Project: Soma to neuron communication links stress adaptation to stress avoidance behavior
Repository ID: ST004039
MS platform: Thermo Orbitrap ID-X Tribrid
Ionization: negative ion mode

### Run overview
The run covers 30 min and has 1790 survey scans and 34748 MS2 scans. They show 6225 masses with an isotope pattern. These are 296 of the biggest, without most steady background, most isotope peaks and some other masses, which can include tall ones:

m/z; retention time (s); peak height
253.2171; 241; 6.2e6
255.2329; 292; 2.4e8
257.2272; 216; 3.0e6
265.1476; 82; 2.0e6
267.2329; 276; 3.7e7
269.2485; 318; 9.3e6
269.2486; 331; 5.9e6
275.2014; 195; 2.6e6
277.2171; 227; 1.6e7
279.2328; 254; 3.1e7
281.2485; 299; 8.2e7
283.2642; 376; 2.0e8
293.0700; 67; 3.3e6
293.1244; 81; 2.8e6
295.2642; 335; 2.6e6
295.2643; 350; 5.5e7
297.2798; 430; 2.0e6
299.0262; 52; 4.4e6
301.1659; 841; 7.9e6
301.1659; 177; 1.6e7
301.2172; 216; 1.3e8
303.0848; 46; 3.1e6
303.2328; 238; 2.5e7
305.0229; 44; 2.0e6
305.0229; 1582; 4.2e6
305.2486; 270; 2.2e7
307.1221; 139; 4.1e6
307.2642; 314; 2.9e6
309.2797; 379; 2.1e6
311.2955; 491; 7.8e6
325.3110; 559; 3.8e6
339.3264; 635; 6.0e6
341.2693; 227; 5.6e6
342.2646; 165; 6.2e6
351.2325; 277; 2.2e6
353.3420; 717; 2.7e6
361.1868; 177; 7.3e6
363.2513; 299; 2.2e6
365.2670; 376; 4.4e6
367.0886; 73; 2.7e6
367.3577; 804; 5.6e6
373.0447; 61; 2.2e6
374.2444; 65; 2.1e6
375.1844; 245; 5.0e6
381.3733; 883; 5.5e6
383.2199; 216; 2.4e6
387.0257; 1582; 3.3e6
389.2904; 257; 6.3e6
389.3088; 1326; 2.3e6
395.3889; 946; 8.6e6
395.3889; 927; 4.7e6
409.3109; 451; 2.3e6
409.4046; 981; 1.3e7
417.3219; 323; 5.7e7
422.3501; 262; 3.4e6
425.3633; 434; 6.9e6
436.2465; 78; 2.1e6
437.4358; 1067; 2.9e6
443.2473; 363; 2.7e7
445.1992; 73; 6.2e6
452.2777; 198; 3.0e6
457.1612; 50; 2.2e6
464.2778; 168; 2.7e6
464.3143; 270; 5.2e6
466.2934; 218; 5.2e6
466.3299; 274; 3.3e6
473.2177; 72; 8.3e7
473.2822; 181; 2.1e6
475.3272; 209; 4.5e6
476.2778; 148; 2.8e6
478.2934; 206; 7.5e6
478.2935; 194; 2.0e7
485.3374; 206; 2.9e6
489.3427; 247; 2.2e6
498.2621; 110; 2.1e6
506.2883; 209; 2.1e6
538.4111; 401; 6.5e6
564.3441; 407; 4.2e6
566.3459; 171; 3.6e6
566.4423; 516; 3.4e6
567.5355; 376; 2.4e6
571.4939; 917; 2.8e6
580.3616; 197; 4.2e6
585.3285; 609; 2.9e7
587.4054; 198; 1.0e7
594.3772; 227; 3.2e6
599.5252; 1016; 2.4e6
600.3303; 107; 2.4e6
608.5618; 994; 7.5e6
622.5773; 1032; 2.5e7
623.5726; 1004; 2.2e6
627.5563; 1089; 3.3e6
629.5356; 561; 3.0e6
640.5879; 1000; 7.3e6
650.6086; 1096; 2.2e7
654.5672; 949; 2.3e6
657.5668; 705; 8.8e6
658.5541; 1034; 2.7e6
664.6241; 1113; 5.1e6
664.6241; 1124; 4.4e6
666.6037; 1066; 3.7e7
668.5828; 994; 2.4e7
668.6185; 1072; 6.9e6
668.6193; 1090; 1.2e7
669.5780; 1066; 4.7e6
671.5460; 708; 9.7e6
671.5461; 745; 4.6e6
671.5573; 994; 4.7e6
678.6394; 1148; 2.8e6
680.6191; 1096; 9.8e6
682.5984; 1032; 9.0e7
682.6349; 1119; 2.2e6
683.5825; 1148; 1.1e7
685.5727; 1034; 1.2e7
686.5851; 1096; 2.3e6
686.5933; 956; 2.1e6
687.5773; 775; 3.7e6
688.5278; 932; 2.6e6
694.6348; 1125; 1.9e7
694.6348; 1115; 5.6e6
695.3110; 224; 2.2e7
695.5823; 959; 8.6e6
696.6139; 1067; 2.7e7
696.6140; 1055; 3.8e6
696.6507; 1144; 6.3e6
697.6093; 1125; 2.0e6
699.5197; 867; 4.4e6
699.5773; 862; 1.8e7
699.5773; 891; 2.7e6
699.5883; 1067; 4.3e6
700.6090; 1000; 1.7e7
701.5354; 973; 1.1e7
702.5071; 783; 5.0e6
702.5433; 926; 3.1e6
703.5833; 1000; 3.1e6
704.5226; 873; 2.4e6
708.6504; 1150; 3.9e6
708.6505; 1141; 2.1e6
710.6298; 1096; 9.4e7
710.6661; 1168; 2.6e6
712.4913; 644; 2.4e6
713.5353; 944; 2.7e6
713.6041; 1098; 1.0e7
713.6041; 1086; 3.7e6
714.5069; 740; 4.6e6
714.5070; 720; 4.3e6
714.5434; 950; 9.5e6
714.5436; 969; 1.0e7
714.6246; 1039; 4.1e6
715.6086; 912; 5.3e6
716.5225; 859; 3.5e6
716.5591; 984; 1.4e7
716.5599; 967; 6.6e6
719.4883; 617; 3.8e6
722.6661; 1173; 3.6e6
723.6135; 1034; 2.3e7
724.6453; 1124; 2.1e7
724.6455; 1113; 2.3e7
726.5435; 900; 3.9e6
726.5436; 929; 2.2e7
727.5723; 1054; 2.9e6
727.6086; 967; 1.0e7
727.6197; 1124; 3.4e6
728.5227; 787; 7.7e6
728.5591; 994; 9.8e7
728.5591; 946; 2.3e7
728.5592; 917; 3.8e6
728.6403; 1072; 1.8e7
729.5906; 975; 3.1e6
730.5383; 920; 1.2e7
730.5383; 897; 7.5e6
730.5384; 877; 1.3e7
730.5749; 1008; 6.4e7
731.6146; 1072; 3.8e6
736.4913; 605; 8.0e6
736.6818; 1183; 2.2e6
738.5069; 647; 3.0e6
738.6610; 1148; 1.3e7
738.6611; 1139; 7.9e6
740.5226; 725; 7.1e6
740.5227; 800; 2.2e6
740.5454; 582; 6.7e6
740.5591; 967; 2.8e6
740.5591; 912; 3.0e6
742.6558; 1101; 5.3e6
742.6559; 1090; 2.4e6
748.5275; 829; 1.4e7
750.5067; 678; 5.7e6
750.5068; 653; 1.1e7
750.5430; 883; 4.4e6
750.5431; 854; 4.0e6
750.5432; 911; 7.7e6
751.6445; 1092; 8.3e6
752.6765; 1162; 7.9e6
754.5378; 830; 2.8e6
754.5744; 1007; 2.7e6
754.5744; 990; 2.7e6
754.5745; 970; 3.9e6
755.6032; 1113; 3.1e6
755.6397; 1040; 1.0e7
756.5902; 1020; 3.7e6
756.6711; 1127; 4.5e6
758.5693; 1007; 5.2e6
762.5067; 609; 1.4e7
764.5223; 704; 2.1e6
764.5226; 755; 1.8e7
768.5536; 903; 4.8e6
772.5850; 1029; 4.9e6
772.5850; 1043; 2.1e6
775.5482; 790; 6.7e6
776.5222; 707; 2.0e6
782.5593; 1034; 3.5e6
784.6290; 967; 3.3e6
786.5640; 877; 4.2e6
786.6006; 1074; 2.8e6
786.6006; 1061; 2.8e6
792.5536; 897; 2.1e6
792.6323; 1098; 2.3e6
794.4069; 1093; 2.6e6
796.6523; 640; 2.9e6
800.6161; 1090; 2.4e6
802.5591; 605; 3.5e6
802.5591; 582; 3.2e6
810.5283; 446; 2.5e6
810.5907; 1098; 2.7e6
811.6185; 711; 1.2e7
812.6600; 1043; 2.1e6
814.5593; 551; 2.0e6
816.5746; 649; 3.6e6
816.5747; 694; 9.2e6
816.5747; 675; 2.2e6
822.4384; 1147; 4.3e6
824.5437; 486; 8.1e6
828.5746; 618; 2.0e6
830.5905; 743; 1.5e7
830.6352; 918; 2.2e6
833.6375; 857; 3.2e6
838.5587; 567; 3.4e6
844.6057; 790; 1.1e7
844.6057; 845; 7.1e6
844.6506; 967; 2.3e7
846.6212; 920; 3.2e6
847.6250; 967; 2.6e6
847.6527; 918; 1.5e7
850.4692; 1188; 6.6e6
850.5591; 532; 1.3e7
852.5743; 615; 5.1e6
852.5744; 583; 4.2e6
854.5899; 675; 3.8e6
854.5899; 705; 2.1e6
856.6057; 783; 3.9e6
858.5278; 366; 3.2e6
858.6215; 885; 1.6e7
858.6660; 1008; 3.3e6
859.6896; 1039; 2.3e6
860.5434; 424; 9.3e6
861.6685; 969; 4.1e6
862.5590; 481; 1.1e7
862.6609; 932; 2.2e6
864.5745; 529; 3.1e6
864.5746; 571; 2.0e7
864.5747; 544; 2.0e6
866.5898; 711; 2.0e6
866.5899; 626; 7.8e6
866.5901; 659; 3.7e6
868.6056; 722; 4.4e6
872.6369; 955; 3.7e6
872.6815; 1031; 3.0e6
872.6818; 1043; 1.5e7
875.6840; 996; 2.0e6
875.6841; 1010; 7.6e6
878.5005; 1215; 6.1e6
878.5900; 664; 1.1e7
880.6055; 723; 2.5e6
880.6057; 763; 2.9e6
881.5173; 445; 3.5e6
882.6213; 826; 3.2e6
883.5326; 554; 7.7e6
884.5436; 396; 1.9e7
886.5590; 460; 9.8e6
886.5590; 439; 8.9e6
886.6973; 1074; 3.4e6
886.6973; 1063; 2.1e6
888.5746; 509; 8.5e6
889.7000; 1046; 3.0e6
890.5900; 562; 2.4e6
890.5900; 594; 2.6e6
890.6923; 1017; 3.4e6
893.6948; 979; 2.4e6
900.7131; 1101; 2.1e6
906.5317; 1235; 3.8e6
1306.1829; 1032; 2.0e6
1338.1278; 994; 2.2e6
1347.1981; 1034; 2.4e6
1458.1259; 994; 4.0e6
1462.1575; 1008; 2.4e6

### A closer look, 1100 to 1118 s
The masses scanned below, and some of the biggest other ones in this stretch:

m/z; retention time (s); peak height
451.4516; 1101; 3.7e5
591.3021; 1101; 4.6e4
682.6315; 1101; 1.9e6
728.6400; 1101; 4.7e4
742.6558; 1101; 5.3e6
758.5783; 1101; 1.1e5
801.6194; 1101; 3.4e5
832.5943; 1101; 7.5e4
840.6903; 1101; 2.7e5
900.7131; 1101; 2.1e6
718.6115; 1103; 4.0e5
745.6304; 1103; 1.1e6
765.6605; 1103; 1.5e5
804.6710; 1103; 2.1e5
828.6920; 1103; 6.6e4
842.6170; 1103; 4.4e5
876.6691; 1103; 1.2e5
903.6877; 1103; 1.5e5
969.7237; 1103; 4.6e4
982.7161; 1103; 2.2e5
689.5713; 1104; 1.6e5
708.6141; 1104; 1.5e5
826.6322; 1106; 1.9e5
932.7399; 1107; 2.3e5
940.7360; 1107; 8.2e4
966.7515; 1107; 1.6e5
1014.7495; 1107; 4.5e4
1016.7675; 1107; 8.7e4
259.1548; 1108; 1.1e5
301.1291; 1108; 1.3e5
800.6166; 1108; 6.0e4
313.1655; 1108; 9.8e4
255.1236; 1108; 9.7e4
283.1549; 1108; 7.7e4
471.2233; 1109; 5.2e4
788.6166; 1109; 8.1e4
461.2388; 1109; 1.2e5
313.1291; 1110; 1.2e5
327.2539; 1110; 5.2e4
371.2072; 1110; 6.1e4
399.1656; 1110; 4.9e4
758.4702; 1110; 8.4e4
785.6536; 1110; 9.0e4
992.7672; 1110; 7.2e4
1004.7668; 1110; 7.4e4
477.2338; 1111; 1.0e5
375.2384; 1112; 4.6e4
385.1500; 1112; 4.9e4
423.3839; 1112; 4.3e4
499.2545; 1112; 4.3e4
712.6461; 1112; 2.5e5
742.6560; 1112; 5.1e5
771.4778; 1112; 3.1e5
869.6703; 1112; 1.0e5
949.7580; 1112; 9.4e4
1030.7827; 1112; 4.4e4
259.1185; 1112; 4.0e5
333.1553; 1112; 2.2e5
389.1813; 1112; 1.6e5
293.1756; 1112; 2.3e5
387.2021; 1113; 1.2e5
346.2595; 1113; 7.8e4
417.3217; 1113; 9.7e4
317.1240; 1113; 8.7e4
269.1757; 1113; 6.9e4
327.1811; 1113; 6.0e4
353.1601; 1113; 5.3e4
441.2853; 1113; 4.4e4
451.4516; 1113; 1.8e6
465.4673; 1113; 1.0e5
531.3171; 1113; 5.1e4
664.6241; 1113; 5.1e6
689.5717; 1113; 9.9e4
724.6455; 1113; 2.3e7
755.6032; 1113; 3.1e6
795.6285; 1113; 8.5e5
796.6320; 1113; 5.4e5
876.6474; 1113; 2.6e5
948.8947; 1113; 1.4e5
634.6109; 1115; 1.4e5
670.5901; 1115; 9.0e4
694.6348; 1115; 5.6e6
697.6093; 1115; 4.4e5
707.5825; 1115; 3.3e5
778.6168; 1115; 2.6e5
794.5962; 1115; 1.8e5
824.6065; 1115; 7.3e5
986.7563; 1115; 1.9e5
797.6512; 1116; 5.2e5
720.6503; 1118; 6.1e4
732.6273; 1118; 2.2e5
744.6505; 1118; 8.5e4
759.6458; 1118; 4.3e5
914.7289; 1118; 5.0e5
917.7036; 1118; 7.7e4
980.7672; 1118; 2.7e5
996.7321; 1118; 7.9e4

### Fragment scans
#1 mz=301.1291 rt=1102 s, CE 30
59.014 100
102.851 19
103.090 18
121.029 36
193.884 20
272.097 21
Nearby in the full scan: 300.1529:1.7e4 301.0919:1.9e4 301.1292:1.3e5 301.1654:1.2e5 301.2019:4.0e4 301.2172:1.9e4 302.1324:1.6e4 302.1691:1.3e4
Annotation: Ion formula C14H21O7-; adduct and structure open. A better scan would help confirm this. Confidence 0.94. The spectrum may be mixed.
Fragment ions: 59.014 C2H3O2-; 121.029 C7H5O2- (loss of C7H16O5)

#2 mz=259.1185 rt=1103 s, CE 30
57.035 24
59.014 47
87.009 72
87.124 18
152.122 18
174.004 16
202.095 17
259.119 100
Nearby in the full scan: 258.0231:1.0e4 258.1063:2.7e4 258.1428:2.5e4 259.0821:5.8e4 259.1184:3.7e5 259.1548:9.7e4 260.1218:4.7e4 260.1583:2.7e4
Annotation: Ion formula C12H19O6-; adduct and structure open. Confidence 0.99.
Fragment ions: 57.035 C3H5O-; 59.014 C2H3O2-; 87.009 C3H3O3- (loss of C9H16O3); 259.119 C12H19O6- (precursor)

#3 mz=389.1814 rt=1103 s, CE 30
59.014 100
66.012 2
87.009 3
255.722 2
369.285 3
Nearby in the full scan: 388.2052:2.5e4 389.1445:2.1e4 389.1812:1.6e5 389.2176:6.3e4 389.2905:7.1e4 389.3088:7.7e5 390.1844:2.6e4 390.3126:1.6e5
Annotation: Best ion formula, uncertain: C18H29O9-. Confidence 0.67. The spectrum may be mixed.
Fragment ions: 59.014 C2H3O2-

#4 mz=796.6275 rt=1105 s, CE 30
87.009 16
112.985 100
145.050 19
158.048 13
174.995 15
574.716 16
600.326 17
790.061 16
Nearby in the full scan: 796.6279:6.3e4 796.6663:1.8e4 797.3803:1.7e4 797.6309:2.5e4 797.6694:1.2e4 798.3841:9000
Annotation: Ion formula C44H85F3NO7-; adduct and structure open. Another ion of the same compound would help confirm this. Confidence 0.96.
Fragment ions: 87.009 C3H3O3-; 112.985 C2F3O2-; 145.050 C6H9O4-; 158.048 C3H9FNO5-

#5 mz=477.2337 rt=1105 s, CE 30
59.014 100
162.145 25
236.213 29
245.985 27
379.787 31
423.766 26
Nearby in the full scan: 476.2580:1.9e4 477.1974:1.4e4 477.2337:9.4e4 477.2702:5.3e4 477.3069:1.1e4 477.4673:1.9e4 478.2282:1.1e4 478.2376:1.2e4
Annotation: Best ion formula, uncertain: C22H37O11-. A better scan would help confirm this. The spectrum may be mixed.

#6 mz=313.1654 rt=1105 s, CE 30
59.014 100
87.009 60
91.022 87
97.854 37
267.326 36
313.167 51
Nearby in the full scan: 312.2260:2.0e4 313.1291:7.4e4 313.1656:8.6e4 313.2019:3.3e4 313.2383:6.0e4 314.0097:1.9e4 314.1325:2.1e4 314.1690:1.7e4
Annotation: Best ion formula, uncertain: C16H25O6-. A better scan would help confirm this. Confidence 0.86. The spectrum may be mixed.
Fragment ions: 59.014 C2H3O2-; 87.009 C3H3O3-; 313.167 C16H25O6- (precursor)

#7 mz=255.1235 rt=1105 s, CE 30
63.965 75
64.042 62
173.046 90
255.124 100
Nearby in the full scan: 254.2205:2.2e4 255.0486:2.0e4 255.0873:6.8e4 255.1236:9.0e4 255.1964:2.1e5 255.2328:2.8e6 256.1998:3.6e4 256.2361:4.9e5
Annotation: Best ion formula, uncertain: C13H19O5-. A better scan would help confirm this. The spectrum may be mixed.

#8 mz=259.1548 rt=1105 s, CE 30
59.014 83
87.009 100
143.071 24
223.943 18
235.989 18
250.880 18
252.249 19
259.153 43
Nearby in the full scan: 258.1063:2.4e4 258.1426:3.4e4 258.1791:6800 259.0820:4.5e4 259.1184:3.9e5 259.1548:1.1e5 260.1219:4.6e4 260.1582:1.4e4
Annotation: Ion formula C13H23O5-; adduct and structure open. Confidence 1.00.
Fragment ions: 59.014 C2H3O2-; 87.009 C3H3O3- (loss of C10H20O2); 143.071 C7H11O3- (loss of C6H12O2); 259.153 C13H23O5- (precursor)

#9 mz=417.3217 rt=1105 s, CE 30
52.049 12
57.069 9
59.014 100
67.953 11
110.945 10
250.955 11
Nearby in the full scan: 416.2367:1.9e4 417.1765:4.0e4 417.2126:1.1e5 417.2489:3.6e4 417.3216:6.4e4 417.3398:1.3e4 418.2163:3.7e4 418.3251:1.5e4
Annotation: Best ion formula, uncertain: C23H45O6-. Confidence 0.65. The spectrum may be mixed.
Fragment ions: 59.014 C2H3O2-

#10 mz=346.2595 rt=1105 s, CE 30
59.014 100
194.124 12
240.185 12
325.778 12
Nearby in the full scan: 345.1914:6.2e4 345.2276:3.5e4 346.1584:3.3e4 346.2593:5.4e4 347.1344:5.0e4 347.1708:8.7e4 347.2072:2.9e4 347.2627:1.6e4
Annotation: Ion formula C18H36NO5-; adduct and structure open. Confidence 0.90.
Fragment ions: 59.014 C2H3O2-

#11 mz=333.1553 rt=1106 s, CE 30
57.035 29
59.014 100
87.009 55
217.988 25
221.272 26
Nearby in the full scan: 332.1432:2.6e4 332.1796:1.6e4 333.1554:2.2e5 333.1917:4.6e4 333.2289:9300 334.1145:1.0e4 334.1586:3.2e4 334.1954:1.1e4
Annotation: Best ion formula, uncertain: C15H25O8-. Confidence 0.90.
Fragment ions: 57.035 C3H5O-; 59.014 C2H3O2-; 87.009 C3H3O3-

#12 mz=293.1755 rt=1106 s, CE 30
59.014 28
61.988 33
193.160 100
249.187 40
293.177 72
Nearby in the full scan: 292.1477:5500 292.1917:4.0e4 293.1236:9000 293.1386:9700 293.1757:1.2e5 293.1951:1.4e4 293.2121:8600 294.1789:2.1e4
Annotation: Ion formula C17H25O4-; adduct and structure open. Confidence 0.98.
Fragment ions: 59.014 C2H3O2-; 193.160 C13H21O- (loss of C4H4O3); 293.177 C17H25O4- (precursor)

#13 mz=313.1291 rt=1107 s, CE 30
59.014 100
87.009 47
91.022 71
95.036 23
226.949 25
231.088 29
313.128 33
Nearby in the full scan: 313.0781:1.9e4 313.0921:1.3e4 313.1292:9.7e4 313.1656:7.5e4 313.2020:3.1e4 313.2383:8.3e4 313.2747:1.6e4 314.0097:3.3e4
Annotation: Ion formula C15H21O7-; adduct and structure open. Another ion of the same compound would help confirm this. Confidence 0.96.
Fragment ions: 59.014 C2H3O2-; 87.009 C3H3O3-; 95.036 C2H7O4-; 231.088 C10H15O6- (loss of C5H6O); 313.128 C15H21O7- (precursor)

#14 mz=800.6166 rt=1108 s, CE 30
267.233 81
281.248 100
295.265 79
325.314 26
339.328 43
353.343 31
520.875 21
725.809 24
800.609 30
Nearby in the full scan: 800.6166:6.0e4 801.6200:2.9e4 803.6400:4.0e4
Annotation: Ion C45H87NO8P-, likely [M-H]- of C45H88NO8P; structure open. Confidence 0.93. Class: Glycerophospholipids.
Fragment ions: 267.233 C17H31O2-; 281.248 C18H33O2-; 295.265 C19H35O2-; 353.343 C23H45O2-; 800.609 C45H87NO8P- (precursor)

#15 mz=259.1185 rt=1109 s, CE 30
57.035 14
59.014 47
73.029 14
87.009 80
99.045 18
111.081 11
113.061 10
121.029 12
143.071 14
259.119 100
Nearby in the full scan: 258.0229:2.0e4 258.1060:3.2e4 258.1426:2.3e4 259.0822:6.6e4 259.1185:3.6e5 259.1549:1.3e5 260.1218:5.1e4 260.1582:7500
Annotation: Ion formula C12H19O6-; adduct and structure open. Confidence 1.00.
Fragment ions: 57.035 C3H5O-; 59.014 C2H3O2-; 73.029 C3H5O2- (loss of C9H14O4); 87.009 C3H3O3- (loss of C9H16O3); 99.045 C5H7O2- (loss of C7H12O4); 111.081 C7H11O- (loss of C5H8O5); 113.061 C6H9O2- (loss of C6H10O4); 121.029 C7H5O2-; 143.071 C7H11O3- (loss of C5H8O3); 259.119 C12H19O6- (precursor)

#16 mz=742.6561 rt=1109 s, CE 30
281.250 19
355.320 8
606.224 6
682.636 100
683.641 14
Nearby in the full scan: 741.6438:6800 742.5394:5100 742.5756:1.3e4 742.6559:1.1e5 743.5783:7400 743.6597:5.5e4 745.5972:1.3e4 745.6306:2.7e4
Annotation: Lipid Cer 42:0;O4 (C42H85NO5, [M+CH3COO]-); chains and positions are not fixed. Confidence 0.98.
Fragment ions: 682.636 C42H84NO5- (loss of C2H4O2)

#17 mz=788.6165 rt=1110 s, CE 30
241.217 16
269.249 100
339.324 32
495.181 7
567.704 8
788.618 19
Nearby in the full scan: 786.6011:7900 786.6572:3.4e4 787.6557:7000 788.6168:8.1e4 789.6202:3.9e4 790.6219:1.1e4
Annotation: Lipid PE 39:0 (C44H88NO8P, [M-H]-); chains and positions are not fixed. Confidence 0.99.
Fragment ions: 241.217 C15H29O2-; 269.249 C17H33O2-; 788.618 C44H87NO8P- (precursor)

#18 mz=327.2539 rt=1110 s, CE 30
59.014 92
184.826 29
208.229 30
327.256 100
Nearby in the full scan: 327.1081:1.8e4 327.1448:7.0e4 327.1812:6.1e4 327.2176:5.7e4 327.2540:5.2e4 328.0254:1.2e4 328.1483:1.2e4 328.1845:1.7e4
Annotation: Ion formula C19H35O4-; adduct and structure open. Confidence 0.90.
Fragment ions: 59.014 C2H3O2-; 327.256 C19H35O4- (precursor)

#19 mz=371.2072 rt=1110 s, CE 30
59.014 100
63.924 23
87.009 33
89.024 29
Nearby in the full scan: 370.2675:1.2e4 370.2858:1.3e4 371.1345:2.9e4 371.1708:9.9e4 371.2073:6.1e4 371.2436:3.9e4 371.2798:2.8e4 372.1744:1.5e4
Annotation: Ion formula C19H31O7-; adduct and structure open. Confidence 0.91.
Fragment ions: 59.014 C2H3O2-; 87.009 C3H3O3-; 89.024 C3H5O3-

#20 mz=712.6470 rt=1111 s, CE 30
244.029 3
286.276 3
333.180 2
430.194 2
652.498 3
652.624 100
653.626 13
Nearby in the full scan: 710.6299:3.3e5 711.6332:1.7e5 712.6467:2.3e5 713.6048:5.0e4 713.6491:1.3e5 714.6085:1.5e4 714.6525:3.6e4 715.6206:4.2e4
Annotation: Ion C43H86NO6-, likely [M+CH3COO]- of C41H83NO4; structure open. Confidence 0.98. Class: Sphingolipids.
Fragment ions: 652.624 C41H82NO4- (loss of C2H4O2)

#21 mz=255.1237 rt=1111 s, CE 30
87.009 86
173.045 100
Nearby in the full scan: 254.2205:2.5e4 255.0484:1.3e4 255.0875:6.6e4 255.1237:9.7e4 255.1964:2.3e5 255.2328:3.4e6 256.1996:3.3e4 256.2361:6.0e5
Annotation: Best ion formula, uncertain: C13H19O5-. Confidence 0.83. The spectrum may be mixed.
Fragment ions: 87.009 C3H3O3- (loss of C10H16O2); 173.045 C7H9O5- (loss of C6H10)

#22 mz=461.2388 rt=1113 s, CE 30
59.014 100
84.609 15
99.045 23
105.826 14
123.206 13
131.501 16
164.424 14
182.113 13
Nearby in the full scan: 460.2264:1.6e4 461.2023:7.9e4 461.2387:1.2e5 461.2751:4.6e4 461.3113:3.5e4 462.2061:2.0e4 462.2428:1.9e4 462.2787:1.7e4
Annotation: Ion formula C22H37O10-; adduct and structure open. A better scan would help confirm this. Confidence 0.91. The spectrum may be mixed.
Fragment ions: 59.014 C2H3O2-; 99.045 C5H7O2-

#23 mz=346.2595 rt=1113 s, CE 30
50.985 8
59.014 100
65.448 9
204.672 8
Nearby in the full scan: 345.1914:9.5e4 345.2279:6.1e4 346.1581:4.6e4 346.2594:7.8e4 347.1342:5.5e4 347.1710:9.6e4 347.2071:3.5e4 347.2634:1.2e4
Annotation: Ion formula C18H36NO5-; adduct and structure open. A better scan would help confirm this. Confidence 0.96.
Fragment ions: 59.014 C2H3O2-

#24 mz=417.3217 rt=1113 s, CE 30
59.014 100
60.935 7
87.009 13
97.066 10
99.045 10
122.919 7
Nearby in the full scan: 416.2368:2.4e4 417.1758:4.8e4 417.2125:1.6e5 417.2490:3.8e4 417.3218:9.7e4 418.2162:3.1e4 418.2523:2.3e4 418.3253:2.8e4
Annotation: Best ion formula, uncertain: C23H45O6-. Confidence 0.59. The spectrum may be mixed.
Fragment ions: 59.014 C2H3O2-; 87.009 C3H3O3-; 97.066 C6H9O-; 99.045 C5H7O2-

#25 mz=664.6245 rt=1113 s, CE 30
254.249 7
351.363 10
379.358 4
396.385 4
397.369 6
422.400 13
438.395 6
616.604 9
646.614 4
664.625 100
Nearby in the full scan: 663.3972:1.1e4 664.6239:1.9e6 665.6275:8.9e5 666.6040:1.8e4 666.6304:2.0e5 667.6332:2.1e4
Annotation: Ion formula C42H82NO4-; adduct and structure open. Confidence 1.00.
Fragment ions: 254.249 C16H32NO-; 351.363 C24H47O-; 379.358 C25H47O2-; 396.385 C25H50NO2-; 397.369 C25H49O3-; 422.400 C27H52NO2-; 438.395 C27H52NO3-; 616.604 C41H78NO2- (loss of CH4O2); 646.614 C42H80NO3- (loss of H2O); 664.625 C42H82NO4- (precursor)

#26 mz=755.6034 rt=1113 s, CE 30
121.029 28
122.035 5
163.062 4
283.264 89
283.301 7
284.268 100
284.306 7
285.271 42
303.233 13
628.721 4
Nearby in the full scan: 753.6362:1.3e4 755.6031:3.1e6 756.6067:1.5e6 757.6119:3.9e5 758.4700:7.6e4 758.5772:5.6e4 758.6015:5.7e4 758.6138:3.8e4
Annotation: Best ion formula, uncertain: C44H83O9-. A better scan would help confirm this. Some main peaks are unassigned, so the spectrum may be mixed.

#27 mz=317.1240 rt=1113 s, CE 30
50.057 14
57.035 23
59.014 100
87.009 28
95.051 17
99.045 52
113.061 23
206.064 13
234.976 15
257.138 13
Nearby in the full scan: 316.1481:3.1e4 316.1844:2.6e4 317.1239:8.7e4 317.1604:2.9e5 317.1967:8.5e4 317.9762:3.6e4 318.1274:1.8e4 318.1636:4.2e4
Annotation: Best ion formula, uncertain: C14H21O8-. Confidence 0.57. The spectrum may be mixed.
Fragment ions: 57.035 C3H5O-; 59.014 C2H3O2-; 87.009 C3H3O3-; 95.051 C6H7O-; 99.045 C5H7O2-; 113.061 C6H9O2-

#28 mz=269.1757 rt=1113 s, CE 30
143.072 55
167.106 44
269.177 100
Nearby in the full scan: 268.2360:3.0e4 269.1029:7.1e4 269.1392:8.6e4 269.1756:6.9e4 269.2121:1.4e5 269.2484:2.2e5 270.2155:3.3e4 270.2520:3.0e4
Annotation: Ion formula C15H25O4-; adduct and structure open. A better scan would help confirm this. Confidence 0.96. The spectrum may be mixed.
Fragment ions: 143.072 C7H11O3- (loss of C8H14O); 269.177 C15H25O4- (precursor)

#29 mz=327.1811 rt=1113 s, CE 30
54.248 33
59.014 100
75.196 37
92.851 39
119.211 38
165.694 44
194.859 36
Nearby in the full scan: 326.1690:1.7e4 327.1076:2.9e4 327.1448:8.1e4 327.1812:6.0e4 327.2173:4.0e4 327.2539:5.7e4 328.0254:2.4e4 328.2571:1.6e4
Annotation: Best ion formula, uncertain: C17H27O6-. A better scan would help confirm this. Some main peaks are unassigned, so the spectrum may be mixed. The spectrum may be mixed.

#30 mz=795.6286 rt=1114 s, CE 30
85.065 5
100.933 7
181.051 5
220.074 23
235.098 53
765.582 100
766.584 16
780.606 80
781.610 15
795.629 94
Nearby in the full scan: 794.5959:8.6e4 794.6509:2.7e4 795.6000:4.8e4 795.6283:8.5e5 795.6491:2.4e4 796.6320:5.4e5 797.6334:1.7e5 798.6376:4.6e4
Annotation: Ion C54H83O4-, likely [M-H]- of C54H84O4; structure open. Confidence 0.88. Class: Prenol lipids.
Fragment ions: 85.065 C5H9O-; 181.051 C9H9O4-; 220.074 C12H12O4-•; 235.098 C13H15O4-; 765.582 C52H77O4- (loss of C2H6); 780.606 C53H80O4-•; 795.629 C54H83O4- (precursor)
Ranked candidates for C54H84O4 [M-H]-: 46% ubiquinol-9, COc1c(O)c(C)c(CC=C(C)CCC=C(C)CCC=C(C)CCC=C(C)CCC=C(C)CCC=C(C)CCC=C(C)CCC=C(C)CCC=C(C)C)c(O)c1OC; 54% something else

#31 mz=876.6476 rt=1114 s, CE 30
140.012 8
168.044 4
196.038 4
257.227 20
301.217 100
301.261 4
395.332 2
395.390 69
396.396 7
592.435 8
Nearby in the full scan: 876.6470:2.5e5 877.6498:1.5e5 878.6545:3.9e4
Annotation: The fragments point to phosphatidylethanolamine: PE 20:5_26:0, C51H92NO8P, [M-H]-.
Fragment ions: 140.012 C2H7NO4P-; 196.038 C5H11NO5P-; 257.227 C19H29-; 301.217 C20H29O2-; 395.390 C26H51O2-; 592.435 C31H63NO7P-

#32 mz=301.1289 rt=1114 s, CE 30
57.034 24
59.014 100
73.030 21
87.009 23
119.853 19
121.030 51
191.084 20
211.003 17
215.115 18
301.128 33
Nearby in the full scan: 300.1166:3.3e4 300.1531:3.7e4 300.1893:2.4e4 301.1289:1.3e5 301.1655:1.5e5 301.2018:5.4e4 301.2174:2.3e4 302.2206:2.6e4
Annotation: Best ion formula, uncertain: C14H21O7-. Confidence 0.62. The spectrum may be mixed.
Fragment ions: 57.034 C3H5O-; 59.014 C2H3O2-; 73.030 C3H5O2-; 87.009 C3H3O3-; 121.030 C7H5O2- (loss of C7H16O5); 301.128 C14H21O7- (precursor)

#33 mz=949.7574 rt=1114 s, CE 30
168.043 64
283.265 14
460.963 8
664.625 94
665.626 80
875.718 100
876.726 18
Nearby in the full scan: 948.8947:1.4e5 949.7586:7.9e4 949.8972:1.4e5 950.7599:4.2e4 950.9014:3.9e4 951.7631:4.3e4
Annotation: Best ion formula, uncertain: C52H106N2O10P-. Confidence 0.88. The spectrum may be mixed.
Fragment ions: 168.043 C4H11NO4P-; 283.265 C18H35O2-; 664.625 C42H82NO4-

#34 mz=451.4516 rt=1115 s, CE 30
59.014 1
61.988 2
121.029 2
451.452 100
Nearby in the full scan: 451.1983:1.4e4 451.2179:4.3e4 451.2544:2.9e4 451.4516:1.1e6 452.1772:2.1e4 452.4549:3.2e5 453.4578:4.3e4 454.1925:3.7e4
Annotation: Ion formula C30H59O2-; adduct and structure open.

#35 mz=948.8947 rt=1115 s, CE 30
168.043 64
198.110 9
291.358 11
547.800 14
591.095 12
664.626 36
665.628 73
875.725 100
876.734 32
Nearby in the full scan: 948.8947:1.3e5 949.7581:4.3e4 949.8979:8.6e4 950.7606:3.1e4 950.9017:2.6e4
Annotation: Best ion formula, uncertain: C60H118NO6-. A better scan would help confirm this.

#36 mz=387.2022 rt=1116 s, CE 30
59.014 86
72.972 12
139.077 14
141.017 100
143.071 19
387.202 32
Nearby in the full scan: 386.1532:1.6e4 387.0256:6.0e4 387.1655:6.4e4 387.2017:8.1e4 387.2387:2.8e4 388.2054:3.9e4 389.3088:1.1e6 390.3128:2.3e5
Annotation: No confident match or formula. The spectrum may be mixed.

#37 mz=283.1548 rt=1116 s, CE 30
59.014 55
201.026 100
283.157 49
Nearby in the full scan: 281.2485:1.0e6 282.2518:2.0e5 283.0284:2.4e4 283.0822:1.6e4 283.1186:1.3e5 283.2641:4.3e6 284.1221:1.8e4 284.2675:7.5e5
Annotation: Best ion formula, uncertain: C15H23O5-. A better scan would help confirm this. The spectrum may be mixed.

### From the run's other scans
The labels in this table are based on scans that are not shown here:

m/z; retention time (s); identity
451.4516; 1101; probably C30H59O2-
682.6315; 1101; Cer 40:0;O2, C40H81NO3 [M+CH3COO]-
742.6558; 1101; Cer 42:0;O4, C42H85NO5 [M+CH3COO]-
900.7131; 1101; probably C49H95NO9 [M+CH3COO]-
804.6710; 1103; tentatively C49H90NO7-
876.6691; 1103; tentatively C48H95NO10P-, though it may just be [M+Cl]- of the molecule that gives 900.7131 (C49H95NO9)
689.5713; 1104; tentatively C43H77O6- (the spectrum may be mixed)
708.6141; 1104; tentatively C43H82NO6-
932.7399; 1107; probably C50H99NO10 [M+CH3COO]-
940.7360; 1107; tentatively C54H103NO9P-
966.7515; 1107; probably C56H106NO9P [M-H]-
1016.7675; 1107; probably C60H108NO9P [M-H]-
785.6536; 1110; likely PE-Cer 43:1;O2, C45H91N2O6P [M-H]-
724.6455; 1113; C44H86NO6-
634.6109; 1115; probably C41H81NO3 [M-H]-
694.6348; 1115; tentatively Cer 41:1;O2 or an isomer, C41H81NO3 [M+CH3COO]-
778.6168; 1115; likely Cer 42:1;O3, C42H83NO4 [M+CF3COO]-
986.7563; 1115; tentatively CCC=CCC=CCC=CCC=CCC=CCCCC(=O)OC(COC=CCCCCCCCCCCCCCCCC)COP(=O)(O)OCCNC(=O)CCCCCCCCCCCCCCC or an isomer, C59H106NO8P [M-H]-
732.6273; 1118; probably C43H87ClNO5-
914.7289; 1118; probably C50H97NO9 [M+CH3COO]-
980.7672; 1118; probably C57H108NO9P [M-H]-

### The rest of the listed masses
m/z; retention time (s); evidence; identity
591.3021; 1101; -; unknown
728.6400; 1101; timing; probably [M+HCOO]- of the molecule that gives 742.6558 (Cer 42:0;O4)
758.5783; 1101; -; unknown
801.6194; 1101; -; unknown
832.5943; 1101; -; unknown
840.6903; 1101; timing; probably [M-H]- of the molecule that gives 900.7131 (C49H95NO9)
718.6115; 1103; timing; probably [M+Cl]- of the molecule that gives 742.6558 (Cer 42:0;O4)
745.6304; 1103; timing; probably [M+NO3]- of the molecule that gives 742.6558 (Cer 42:0;O4)
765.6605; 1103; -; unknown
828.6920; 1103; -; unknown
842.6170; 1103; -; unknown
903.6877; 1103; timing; probably [M+NO3]- of the molecule that gives 900.7131 (C49H95NO9)
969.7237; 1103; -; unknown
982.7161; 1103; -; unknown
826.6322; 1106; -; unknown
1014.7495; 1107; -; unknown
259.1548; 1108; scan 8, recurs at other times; C13H23O5- (perhaps background, or a peak's tail)
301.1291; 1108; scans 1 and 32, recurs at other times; probably C14H21O7- (the spectrum may be mixed) (perhaps background, or a peak's tail)
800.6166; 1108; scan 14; probably C45H88NO8P [M-H]-
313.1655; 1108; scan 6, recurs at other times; tentatively C16H25O6- (the spectrum may be mixed) (perhaps background, or a peak's tail)
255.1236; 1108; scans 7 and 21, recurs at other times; tentatively C13H19O5- (the spectrum may be mixed) (perhaps background, or a peak's tail)
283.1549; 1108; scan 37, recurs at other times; tentatively C15H23O5- (the spectrum may be mixed) (perhaps background, or a peak's tail)
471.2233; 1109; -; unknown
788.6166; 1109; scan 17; PE 39:0, C44H88NO8P [M-H]-
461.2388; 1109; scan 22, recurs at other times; probably C22H37O10- (the spectrum may be mixed) (perhaps background, or a peak's tail)
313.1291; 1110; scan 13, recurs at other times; probably C15H21O7- (perhaps background, or a peak's tail)
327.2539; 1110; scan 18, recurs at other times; C19H35O4- (perhaps background, or a peak's tail)
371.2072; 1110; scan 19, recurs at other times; C19H31O7- (perhaps background, or a peak's tail)
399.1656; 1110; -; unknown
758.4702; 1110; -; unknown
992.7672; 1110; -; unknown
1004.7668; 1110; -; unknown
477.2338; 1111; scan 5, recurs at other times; tentatively C22H37O11- (the spectrum may be mixed) (perhaps background, or a peak's tail)
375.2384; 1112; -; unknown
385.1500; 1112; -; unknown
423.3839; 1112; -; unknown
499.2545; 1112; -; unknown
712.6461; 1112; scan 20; probably C41H83NO4 [M+CH3COO]-
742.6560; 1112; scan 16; Cer 42:0;O4, C42H85NO5 [M+CH3COO]-
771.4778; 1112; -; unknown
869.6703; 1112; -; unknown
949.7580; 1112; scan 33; tentatively C52H106N2O10P- (the spectrum may be mixed)
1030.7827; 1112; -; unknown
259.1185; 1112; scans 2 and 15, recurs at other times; C12H19O6- (perhaps background, or a peak's tail)
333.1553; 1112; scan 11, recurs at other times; tentatively C15H25O8- (perhaps background, or a peak's tail)
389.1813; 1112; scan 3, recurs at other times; tentatively C18H29O9- (the spectrum may be mixed) (perhaps background, or a peak's tail)
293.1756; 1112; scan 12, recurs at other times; C17H25O4- (perhaps background, or a peak's tail)
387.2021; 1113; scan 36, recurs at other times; unknown (perhaps background, or a peak's tail)
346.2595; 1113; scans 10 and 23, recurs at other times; C18H36NO5- (perhaps background, or a peak's tail)
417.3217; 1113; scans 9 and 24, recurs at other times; tentatively C23H45O6- (the spectrum may be mixed) (perhaps background, or a peak's tail)
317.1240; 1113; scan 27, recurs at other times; tentatively C14H21O8- (the spectrum may be mixed) (perhaps background, or a peak's tail)
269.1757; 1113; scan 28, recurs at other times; probably C15H25O4- (the spectrum may be mixed) (perhaps background, or a peak's tail)
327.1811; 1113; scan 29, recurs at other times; tentatively C17H27O6- (the spectrum may be mixed) (perhaps background, or a peak's tail)
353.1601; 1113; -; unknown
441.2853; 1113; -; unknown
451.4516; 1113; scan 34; probably C30H59O2-
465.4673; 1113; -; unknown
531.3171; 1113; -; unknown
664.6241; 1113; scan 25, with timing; probably [M-H]- of the molecule that gives 778.6168 (likely Cer 42:1;O3)
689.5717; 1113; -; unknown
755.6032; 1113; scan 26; tentatively C44H83O9- (the spectrum may be mixed)
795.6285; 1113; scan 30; probably C54H84O4 [M-H]-
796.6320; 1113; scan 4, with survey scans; probably an isotope peak of 795.6285, and not the ion that its scan alone suggests
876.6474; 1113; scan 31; PE 20:5_26:0, C51H92NO8P [M-H]-
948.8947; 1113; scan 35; tentatively C60H118NO6-
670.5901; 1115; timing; probably [M+Cl]- of the molecule that gives 694.6348 (tentatively Cer 41:1;O2 or an isomer)
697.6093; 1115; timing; probably [M+NO3]- of the molecule that gives 694.6348 (tentatively Cer 41:1;O2 or an isomer)
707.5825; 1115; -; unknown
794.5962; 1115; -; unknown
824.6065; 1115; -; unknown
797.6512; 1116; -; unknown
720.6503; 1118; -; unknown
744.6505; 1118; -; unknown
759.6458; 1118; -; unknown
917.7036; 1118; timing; probably [M+NO3]- of the molecule that gives 914.7289 (C50H97NO9)
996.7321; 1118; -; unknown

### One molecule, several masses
- At 1101 s, 4 masses probably come from one molecule, Cer 42:0;O4 (C42H85NO5): 742.6558 [M+CH3COO]-, 728.6400 [M+HCOO]-, 718.6115 [M+Cl]- and 745.6304 [M+NO3]-.
- At 1101 s, 3 masses probably come from one molecule, C49H95NO9: 900.7131 [M+CH3COO]-, 840.6903 [M-H]- and 903.6877 [M+NO3]-.
- At 1115 s, 2 masses probably come from one molecule, likely Cer 42:1;O3 (C42H83NO4): 778.6168 [M+CF3COO]- and 664.6241 [M-H]-.
- At 1115 s, 3 masses probably come from one molecule, tentatively Cer 41:1;O2 or an isomer (C41H81NO3): 694.6348 [M+CH3COO]-, 670.5901 [M+Cl]- and 697.6093 [M+NO3]-.
- At 1118 s, 2 masses probably come from one molecule, C50H97NO9: 914.7289 [M+CH3COO]- and 917.7036 [M+NO3]-.